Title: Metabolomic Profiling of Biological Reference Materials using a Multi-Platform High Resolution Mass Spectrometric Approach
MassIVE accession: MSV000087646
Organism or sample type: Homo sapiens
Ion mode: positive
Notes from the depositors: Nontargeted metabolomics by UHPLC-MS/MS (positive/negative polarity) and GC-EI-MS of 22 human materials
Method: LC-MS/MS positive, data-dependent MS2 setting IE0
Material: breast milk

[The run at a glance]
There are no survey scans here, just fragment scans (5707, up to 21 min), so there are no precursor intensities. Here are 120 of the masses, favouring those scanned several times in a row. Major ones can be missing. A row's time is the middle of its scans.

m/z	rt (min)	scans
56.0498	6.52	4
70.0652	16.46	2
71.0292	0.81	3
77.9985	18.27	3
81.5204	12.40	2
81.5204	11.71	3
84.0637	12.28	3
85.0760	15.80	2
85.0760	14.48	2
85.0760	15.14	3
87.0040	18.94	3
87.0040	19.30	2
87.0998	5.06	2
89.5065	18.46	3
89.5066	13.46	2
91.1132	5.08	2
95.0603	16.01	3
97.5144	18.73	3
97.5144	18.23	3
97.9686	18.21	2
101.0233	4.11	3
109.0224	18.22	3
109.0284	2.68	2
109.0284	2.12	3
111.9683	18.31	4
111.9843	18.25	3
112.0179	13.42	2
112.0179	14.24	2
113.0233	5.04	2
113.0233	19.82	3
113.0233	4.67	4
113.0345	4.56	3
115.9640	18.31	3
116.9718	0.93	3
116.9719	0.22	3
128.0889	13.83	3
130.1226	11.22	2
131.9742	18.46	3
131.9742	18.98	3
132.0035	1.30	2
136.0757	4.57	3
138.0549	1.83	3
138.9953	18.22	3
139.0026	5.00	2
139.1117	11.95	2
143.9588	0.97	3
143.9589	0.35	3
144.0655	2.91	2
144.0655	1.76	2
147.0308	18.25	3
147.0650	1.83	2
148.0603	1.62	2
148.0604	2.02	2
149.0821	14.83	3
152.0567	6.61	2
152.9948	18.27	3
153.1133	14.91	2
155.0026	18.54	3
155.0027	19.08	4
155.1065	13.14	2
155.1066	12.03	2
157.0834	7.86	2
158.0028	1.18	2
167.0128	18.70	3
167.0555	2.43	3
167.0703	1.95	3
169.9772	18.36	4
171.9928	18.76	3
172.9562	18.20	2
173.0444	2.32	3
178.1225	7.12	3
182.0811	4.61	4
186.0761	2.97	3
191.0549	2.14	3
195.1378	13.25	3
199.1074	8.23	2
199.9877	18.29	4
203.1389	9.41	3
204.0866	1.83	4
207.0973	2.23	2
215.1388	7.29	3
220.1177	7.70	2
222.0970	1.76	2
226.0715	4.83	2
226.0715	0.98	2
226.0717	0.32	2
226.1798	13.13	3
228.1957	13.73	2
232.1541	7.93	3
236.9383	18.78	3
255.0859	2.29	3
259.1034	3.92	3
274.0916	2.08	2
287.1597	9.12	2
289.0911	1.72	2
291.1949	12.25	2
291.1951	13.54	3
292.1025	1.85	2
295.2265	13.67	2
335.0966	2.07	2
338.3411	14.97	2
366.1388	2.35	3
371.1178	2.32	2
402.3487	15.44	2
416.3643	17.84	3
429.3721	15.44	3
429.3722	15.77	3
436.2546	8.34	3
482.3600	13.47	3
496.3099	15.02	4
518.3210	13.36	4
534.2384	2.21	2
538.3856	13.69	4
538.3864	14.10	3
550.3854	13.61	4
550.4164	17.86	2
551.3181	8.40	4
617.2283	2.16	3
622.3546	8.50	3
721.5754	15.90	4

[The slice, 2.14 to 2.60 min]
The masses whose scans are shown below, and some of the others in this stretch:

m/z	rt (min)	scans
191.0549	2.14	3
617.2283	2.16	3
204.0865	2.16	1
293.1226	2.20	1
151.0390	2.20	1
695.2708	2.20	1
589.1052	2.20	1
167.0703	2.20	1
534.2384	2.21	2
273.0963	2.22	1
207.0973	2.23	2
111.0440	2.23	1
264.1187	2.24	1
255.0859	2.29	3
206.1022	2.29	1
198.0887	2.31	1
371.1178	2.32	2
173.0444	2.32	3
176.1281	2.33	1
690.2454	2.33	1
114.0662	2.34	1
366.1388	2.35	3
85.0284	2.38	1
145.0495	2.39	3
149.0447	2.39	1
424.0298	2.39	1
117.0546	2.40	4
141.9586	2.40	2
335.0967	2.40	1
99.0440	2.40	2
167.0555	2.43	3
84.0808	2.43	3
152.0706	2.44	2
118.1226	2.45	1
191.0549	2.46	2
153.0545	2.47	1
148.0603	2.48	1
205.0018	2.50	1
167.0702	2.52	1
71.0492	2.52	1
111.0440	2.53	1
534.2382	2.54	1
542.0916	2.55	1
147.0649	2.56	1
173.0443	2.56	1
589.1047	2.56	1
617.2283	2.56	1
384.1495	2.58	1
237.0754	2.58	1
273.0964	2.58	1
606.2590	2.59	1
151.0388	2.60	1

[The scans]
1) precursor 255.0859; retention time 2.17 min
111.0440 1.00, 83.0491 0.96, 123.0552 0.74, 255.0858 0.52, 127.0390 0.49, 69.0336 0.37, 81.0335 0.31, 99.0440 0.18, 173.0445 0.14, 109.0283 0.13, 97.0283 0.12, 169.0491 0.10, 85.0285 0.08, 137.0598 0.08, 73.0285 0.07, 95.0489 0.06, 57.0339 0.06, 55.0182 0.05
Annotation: Composition C12H15O6+; not identified further. Estimated probability 0.96.
Peak assignments: 55.0182 C3H3O+; 57.0339 C3H5O+ (C9H10O5 lost); 69.0336 C4H5O+ (C8H10O5 lost); 73.0285 C3H5O2+ (C9H10O4 lost); 81.0335 C5H5O+ (C7H10O5 lost); 83.0491 C5H7O+ (C7H8O5 lost); 85.0285 C4H5O2+ (C8H10O4 lost); 95.0489 C6H7O+ (C6H8O5 lost); 97.0283 C5H5O2+ (C7H10O4 lost); 99.0440 C5H7O2+ (C7H8O4 lost); 109.0283 C6H5O2+ (C6H10O4 lost); 111.0440 C6H7O2+ (C6H8O4 lost); 127.0390 C6H7O3+ (C6H8O3 lost); 137.0598 C8H9O2+ (C4H6O4 lost); 169.0491 C8H9O4+ (C4H6O2 lost); 173.0445 C7H9O5+ (C5H6O lost); 255.0858 precursor

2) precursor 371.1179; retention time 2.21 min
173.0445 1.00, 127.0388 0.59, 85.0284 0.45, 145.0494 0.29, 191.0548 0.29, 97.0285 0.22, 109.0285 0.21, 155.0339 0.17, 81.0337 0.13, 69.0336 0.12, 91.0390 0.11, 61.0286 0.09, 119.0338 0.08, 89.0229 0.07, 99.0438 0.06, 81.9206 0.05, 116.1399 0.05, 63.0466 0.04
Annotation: Likely formula C13H22O12 ([M+H]+, ion C13H23O12+). Estimated probability 0.98. Likely class: Organooxygen compounds.
Peak assignments: 61.0286 C2H5O2+; 69.0336 C4H5O+; 81.0337 C5H5O+; 85.0284 C4H5O2+; 89.0229 C3H5O3+; 91.0390 C3H7O3+; 97.0285 C5H5O2+; 99.0438 C5H7O2+; 109.0285 C6H5O2+; 119.0338 C4H7O4+; 127.0388 C6H7O3+; 145.0494 C6H9O4+; 155.0339 C7H7O4+; 173.0445 C7H9O5+ (C6H14O7 lost); 191.0548 C7H11O6+ (C6H12O6 lost)

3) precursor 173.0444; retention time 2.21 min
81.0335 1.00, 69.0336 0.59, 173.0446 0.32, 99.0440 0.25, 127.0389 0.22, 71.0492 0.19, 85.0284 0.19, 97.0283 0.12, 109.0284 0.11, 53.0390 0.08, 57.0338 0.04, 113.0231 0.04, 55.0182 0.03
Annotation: Composition C7H9O5+; not identified further. Estimated probability 1.00.
Peak assignments: 53.0390 C4H5+ (C3H4O5 lost); 69.0336 C4H5O+ (C3H4O4 lost); 71.0492 C4H7O+ (C3H2O4 lost); 81.0335 C5H5O+ (C2H4O4 lost); 85.0284 C4H5O2+ (C3H4O3 lost); 97.0283 C5H5O2+ (C2H4O3 lost); 99.0440 C5H7O2+ (C2H2O3 lost); 109.0284 C6H5O2+ (CH2O2 + H2O lost); 127.0389 C6H7O3+ (CH2O2 lost); 173.0446 precursor

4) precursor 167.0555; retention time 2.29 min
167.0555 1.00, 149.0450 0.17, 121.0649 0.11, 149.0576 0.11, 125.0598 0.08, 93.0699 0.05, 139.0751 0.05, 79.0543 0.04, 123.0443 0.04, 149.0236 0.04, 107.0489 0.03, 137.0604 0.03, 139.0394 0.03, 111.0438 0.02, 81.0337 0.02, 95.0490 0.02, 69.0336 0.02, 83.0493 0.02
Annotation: Best ion formula, uncertain: C5H11O6+. A better scan would help confirm this.

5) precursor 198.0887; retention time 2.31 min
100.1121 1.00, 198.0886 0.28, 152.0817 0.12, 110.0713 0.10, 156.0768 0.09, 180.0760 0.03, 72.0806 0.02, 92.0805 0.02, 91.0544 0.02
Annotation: Best ion formula, uncertain: C6H17NO4P+. Estimated probability 0.66.
Peak assignments: 100.1121 C6H14N+ (H3PO4 lost); 198.0886 precursor

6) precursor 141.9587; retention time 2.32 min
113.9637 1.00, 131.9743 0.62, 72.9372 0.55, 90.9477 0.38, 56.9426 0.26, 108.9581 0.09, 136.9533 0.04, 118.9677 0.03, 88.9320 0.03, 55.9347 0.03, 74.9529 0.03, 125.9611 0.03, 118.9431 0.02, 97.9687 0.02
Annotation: Likely inorganic or metal-containing ion. Estimated probability 0.80.

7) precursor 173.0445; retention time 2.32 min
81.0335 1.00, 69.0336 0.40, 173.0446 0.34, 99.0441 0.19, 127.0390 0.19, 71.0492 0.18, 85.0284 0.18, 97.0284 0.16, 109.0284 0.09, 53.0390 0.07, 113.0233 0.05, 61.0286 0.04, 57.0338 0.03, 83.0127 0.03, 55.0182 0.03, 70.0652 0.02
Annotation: Composition C7H9O5+; not identified further. Estimated probability 1.00.
Peak assignments: 53.0390 C4H5+ (C3H4O5 lost); 61.0286 C2H5O2+ (C5H4O3 lost); 69.0336 C4H5O+ (C3H4O4 lost); 71.0492 C4H7O+ (C3H2O4 lost); 81.0335 C5H5O+ (C2H4O4 lost); 85.0284 C4H5O2+ (C3H4O3 lost); 97.0284 C5H5O2+ (C2H4O3 lost); 99.0441 C5H7O2+ (C2H2O3 lost); 109.0284 C6H5O2+ (CH2O2 + H2O lost); 113.0233 C5H5O3+ (C2H4O2 lost); 127.0390 C6H7O3+ (CH2O2 lost); 173.0446 precursor

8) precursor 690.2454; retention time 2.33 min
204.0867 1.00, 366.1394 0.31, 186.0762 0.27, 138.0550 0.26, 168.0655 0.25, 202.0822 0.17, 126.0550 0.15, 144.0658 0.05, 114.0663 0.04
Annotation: Best ion formula, uncertain: C26H44NO20+. Estimated probability 0.82. Likely class: Organooxygen compounds.
Peak assignments: 126.0550 C6H8NO2+; 138.0550 C7H8NO2+; 144.0658 C6H10NO3+; 168.0655 C8H10NO3+; 186.0762 C8H12NO4+; 204.0867 C8H14NO5+; 366.1394 C14H24NO10+

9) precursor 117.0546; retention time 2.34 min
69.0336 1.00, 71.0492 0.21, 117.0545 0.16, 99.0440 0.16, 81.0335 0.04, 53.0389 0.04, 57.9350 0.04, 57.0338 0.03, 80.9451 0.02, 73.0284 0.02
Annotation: Composition C5H9O3+; not identified further. Estimated probability 1.00.
Peak assignments: 69.0336 C4H5O+ (CH4O2 lost); 71.0492 C4H7O+ (CH2O2 lost); 99.0440 C5H7O2+ (H2O lost); 117.0545 precursor

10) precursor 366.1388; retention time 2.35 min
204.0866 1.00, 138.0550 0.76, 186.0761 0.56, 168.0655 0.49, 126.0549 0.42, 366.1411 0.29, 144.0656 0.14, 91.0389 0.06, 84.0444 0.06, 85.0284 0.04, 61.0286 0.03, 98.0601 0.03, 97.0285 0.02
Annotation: Composition C14H24NO10+; not identified further. Estimated probability 1.00. Likely class: Organooxygen compounds.
Peak assignments: 84.0444 C4H6NO+; 85.0284 C4H5O2+; 91.0389 C3H7O3+; 126.0549 C6H8NO2+; 138.0550 C7H8NO2+; 144.0656 C6H10NO3+; 168.0655 C8H10NO3+ (C6H14O7 lost); 186.0761 C8H12NO4+ (C6H12O6 lost); 204.0866 C8H14NO5+ (C6H10O5 lost); 366.1411 precursor

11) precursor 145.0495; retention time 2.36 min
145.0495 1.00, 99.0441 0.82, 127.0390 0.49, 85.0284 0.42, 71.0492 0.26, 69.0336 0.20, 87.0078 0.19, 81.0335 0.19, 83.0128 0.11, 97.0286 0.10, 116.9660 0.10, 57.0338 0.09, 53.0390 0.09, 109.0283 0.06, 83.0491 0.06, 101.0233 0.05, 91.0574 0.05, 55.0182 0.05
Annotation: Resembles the [M+H-H2O]+ spectrum of Monomethyl glutaric acid (COC(=O)CCCC(=O)O, m/z 129.0546); the precursor differs by +O. Ion formula C6H9O4+. Reads as an extra oxygen (hydroxylated or oxidized form). The link is tentative.
Peak assignments: 53.0390 C4H5+ (C2H4O4 lost); 55.0182 C3H3O+ (C3H6O3 lost); 57.0338 C3H5O+ (C3H4O3 lost); 69.0336 C4H5O+ (C2H4O3 lost); 71.0492 C4H7O+ (C2H2O3 lost); 81.0335 C5H5O+ (CH2O2 + H2O lost); 83.0491 C5H7O+ (CH2O3 lost); 85.0284 C4H5O2+ (C2H4O2 lost); 97.0286 C5H5O2+ (CH4O2 lost); 99.0441 C5H7O2+ (CH2O2 lost); 101.0233 C4H5O3+ (C2H4O lost); 127.0390 C6H7O3+ (H2O lost); 145.0495 precursor

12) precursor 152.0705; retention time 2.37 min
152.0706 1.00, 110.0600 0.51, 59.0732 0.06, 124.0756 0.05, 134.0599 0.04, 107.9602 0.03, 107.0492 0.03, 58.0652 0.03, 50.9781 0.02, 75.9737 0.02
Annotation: Composition C8H10NO2+; not identified further. Estimated probability 1.00.
Peak assignments: 107.0492 C7H7O+ (CH3NO lost); 110.0600 C6H8NO+ (C2H2O lost); 124.0756 C7H10NO+ (CO lost); 134.0599 C8H8NO+ (H2O lost); 152.0706 precursor

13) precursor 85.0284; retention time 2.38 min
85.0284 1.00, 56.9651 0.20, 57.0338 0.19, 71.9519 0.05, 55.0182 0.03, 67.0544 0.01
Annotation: Likely formula C4H4O2 ([M+H]+, ion C4H5O2+).

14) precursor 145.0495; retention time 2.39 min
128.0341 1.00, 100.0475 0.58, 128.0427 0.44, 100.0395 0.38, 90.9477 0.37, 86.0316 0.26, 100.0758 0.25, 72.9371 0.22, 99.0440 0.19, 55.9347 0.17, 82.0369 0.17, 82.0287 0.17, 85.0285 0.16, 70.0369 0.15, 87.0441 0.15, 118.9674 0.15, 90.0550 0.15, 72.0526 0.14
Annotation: Composition C6H9O4+; not identified further. Much of the strong signal is not assigned to this ion.

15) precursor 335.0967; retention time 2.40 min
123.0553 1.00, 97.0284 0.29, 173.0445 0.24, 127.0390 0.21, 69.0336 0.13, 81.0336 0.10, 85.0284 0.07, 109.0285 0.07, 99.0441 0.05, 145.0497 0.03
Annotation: Candidate ion formulas, none certain: C10H21N2NaO7P+, score 0.08. Mass differences fit C6H10O5 to 173.0445. Fragments with one fitting formula: 173.0445 C7H9O5+, 127.0390 C6H7O3+, 123.0553 C6H7N2O+, 109.0285 C6H5O2+, 97.0284 C5H5O2+, 85.0284 C4H5O2+, 81.0336 C5H5O+, 69.0336 C4H5O+.

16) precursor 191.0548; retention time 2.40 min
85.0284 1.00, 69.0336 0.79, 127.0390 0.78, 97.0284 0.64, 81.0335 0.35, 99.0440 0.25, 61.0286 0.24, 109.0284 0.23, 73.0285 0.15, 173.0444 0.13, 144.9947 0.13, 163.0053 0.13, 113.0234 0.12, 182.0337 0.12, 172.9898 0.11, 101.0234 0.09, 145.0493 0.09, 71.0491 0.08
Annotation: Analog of 1,6-anhydro-b-glucose (OC1C2COC(O2)C(O)C1O); mass difference +27.9949, +CO. Likely C7H10O6, observed as [M+H]+. The scaffold is a hypothesis.
Peak assignments: 61.0286 C2H5O2+ (C5H6O4 lost); 69.0336 C4H5O+ (C3H6O5 lost); 71.0491 C4H7O+ (C3H4O5 lost); 73.0285 C3H5O2+ (C4H6O4 lost); 81.0335 C5H5O+ (C2H6O5 lost); 85.0284 C4H5O2+ (C3H6O4 lost); 97.0284 C5H5O2+ (C2H6O4 lost); 99.0440 C5H7O2+ (C2H4O4 lost); 101.0234 C4H5O3+ (C3H6O3 lost); 109.0284 C6H5O2+; 113.0234 C5H5O3+ (C2H6O3 lost); 127.0390 C6H7O3+ (CH2O2 + H2O lost); 145.0493 C6H9O4+ (CH2O2 lost)

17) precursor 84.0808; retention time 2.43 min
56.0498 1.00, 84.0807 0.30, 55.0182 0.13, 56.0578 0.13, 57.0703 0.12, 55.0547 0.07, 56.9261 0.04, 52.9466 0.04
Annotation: Composition C5H10N+; not identified further. Estimated probability 1.00.
Possible structures (probability): 0.26 Prolinol, OCC1CCCN1 as [M+H-H2O]+; 0.10 piperidin-3-ol, OC1CCCNC1 as [M+H-H2O]+; 0.05 Tetrahydropyridine, C1=CNCCC1 as [M+H]+; 0.59 none of these
Peak assignments: 55.0547 C4H7+ (CH3N lost); 56.0498 C3H6N+ (C2H4 lost); 57.0703 C4H9+ (HCN lost); 84.0807 precursor

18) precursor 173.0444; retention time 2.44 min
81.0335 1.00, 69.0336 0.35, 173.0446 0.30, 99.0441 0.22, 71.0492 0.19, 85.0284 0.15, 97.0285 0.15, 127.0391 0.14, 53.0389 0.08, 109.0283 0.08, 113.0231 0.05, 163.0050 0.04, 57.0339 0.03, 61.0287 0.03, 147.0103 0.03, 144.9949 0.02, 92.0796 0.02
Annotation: Composition C7H9O5+; not identified further. Estimated probability 1.00.
Peak assignments: 53.0389 C4H5+ (C3H4O5 lost); 69.0336 C4H5O+ (C3H4O4 lost); 71.0492 C4H7O+ (C3H2O4 lost); 81.0335 C5H5O+ (C2H4O4 lost); 85.0284 C4H5O2+ (C3H4O3 lost); 97.0285 C5H5O2+ (C2H4O3 lost); 99.0441 C5H7O2+ (C2H2O3 lost); 109.0283 C6H5O2+ (CH2O2 + H2O lost); 113.0231 C5H5O3+ (C2H4O2 lost); 127.0391 C6H7O3+ (CH2O2 lost); 173.0446 precursor

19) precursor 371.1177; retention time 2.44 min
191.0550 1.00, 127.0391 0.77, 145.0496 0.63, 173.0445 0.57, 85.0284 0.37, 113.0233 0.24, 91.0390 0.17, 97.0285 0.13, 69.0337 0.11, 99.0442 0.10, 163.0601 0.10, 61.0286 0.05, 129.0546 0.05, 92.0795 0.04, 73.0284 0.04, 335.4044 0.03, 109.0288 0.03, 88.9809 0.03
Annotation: Likely formula C13H22O12 ([M+H]+, ion C13H23O12+). Estimated probability 0.96. Likely class: Organooxygen compounds.
Peak assignments: 61.0286 C2H5O2+; 69.0337 C4H5O+; 85.0284 C4H5O2+; 91.0390 C3H7O3+; 97.0285 C5H5O2+; 99.0442 C5H7O2+; 113.0233 C5H5O3+; 127.0391 C6H7O3+; 129.0546 C6H9O3+; 145.0496 C6H9O4+; 163.0601 C6H11O5+; 173.0445 C7H9O5+ (C6H14O7 lost); 191.0550 C7H11O6+ (C6H12O6 lost)

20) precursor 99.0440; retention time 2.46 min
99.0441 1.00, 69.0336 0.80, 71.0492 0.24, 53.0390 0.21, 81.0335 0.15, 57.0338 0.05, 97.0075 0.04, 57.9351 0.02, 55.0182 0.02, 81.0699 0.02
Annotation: Composition C5H7O2+; not identified further. Estimated probability 1.00.
Peak assignments: 53.0390 C4H5+ (CH2O2 lost); 57.0338 C3H5O+ (C2H2O lost); 69.0336 C4H5O+ (CH2O lost); 71.0492 C4H7O+ (CO lost); 81.0335 C5H5O+ (H2O lost); 99.0441 precursor

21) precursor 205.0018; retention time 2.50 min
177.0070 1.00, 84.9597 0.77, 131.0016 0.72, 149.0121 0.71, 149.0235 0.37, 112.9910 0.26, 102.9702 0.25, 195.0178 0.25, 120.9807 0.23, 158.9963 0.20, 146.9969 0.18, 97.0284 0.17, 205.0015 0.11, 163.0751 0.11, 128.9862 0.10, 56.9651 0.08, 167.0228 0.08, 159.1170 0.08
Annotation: Mass differences fit CO to 177.0070, CH2O2 to 158.9963, C2H2O3 to 131.0016. Fragments with one fitting formula: 97.0284 C5H5O2+.

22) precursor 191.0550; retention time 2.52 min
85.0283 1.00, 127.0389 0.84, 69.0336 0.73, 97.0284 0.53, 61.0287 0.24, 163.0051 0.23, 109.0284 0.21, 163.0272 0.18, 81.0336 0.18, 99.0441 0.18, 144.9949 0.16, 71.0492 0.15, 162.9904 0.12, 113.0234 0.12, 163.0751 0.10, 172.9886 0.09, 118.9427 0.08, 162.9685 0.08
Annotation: Composition C7H11O6+; not identified further. Estimated probability 1.00.
Possible structures for C7H12O7 [M+H-H2O]+ (probability): 0.06 [(2R,3S,4S,5R)-3,4,5,6-tetrahydroxyoxan-2-yl]methyl formate, O=COCC1OC(O)C(O)C(O)C1O; 0.05 [(2R,3R,4S,5R)-2,3,4,5-tetrahydroxy-6-oxohexyl] formate, O=COCC(O)C(O)C(O)C(O)C=O; 0.89 none of these
Peak assignments: 61.0287 C2H5O2+ (C5H6O4 lost); 69.0336 C4H5O+ (C3H6O5 lost); 71.0492 C4H7O+ (C3H4O5 lost); 81.0336 C5H5O+ (C2H6O5 lost); 85.0283 C4H5O2+ (C3H6O4 lost); 97.0284 C5H5O2+ (C2H6O4 lost); 99.0441 C5H7O2+ (C2H4O4 lost); 109.0284 C6H5O2+; 113.0234 C5H5O3+ (C2H6O3 lost); 127.0389 C6H7O3+ (CH2O2 + H2O lost)

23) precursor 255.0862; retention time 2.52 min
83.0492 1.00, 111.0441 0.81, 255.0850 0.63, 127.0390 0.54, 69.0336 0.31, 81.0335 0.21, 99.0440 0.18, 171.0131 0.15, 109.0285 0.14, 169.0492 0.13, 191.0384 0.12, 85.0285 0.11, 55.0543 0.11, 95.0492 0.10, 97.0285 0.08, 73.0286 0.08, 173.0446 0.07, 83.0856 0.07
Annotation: Composition C12H15O6+; not identified further. Estimated probability 0.96.
Peak assignments: 55.0543 C4H7+; 69.0336 C4H5O+ (C8H10O5 lost); 73.0286 C3H5O2+ (C9H10O4 lost); 81.0335 C5H5O+ (C7H10O5 lost); 83.0492 C5H7O+ (C7H8O5 lost); 83.0856 C6H11+ (C6H4O6 lost); 85.0285 C4H5O2+ (C8H10O4 lost); 95.0492 C6H7O+ (C6H8O5 lost); 97.0285 C5H5O2+ (C7H10O4 lost); 99.0440 C5H7O2+ (C7H8O4 lost); 109.0285 C6H5O2+ (C6H10O4 lost); 111.0441 C6H7O2+ (C6H8O4 lost); 127.0390 C6H7O3+ (C6H8O3 lost); 169.0492 C8H9O4+ (C4H6O2 lost); 173.0446 C7H9O5+ (C5H6O lost); 255.0850 precursor

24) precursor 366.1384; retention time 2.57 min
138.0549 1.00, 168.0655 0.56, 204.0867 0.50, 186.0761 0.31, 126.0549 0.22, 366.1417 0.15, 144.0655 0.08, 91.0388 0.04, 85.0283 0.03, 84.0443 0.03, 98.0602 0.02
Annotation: Composition C14H24NO10+; not identified further. Estimated probability 1.00. Likely class: Organooxygen compounds.
Peak assignments: 126.0549 C6H8NO2+; 138.0549 C7H8NO2+; 144.0655 C6H10NO3+; 168.0655 C8H10NO3+ (C6H14O7 lost); 186.0761 C8H12NO4+ (C6H12O6 lost); 204.0867 C8H14NO5+ (C6H10O5 lost); 366.1417 precursor

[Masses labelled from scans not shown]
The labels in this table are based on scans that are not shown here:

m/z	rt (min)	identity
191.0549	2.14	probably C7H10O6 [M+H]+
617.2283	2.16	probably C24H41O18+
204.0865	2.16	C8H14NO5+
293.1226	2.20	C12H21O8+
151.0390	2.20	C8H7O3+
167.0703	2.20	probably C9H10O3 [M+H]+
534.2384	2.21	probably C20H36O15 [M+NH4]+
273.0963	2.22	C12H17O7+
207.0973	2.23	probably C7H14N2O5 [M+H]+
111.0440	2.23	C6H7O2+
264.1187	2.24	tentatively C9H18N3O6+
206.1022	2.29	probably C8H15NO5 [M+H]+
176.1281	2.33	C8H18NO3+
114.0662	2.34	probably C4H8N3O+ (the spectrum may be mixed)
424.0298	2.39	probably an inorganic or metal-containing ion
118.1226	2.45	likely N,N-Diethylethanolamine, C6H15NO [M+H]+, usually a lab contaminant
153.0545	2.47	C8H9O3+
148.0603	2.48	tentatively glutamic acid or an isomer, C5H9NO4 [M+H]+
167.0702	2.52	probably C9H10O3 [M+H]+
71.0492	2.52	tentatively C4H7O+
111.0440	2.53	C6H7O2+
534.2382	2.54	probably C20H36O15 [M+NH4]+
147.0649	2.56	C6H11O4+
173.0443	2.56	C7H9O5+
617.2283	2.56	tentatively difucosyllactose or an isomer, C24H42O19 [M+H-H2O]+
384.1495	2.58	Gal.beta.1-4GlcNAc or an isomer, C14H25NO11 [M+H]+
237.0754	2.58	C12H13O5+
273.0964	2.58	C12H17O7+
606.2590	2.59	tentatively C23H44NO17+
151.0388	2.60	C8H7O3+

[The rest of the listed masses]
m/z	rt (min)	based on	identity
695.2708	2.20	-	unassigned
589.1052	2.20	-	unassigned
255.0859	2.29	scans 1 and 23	C12H15O6+
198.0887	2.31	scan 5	tentatively C6H17NO4P+
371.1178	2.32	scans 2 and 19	probably C13H22O12 [M+H]+
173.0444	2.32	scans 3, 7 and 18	C7H9O5+
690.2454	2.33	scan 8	tentatively C26H44NO20+
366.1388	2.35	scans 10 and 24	C14H24NO10+
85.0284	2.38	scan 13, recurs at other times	probably C4H4O2 [M+H]+ (perhaps background, or a peak's tail)
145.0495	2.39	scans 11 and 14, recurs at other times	C6H9O4+ (perhaps background, or a peak's tail)
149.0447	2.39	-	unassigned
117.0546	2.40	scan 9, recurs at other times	C5H9O3+ (perhaps background, or a peak's tail)
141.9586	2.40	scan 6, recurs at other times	probably an inorganic or metal-containing ion (perhaps background, or a peak's tail)
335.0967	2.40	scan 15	unassigned
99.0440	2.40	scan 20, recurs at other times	C5H7O2+ (perhaps background, or a peak's tail)
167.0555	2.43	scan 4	tentatively C5H11O6+
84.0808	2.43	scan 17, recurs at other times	C5H10N+ (perhaps background, or a peak's tail)
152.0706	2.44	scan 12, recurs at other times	C8H10NO2+ (perhaps background, or a peak's tail)
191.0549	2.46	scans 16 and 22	probably C7H10O6 [M+H]+
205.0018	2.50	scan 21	unassigned
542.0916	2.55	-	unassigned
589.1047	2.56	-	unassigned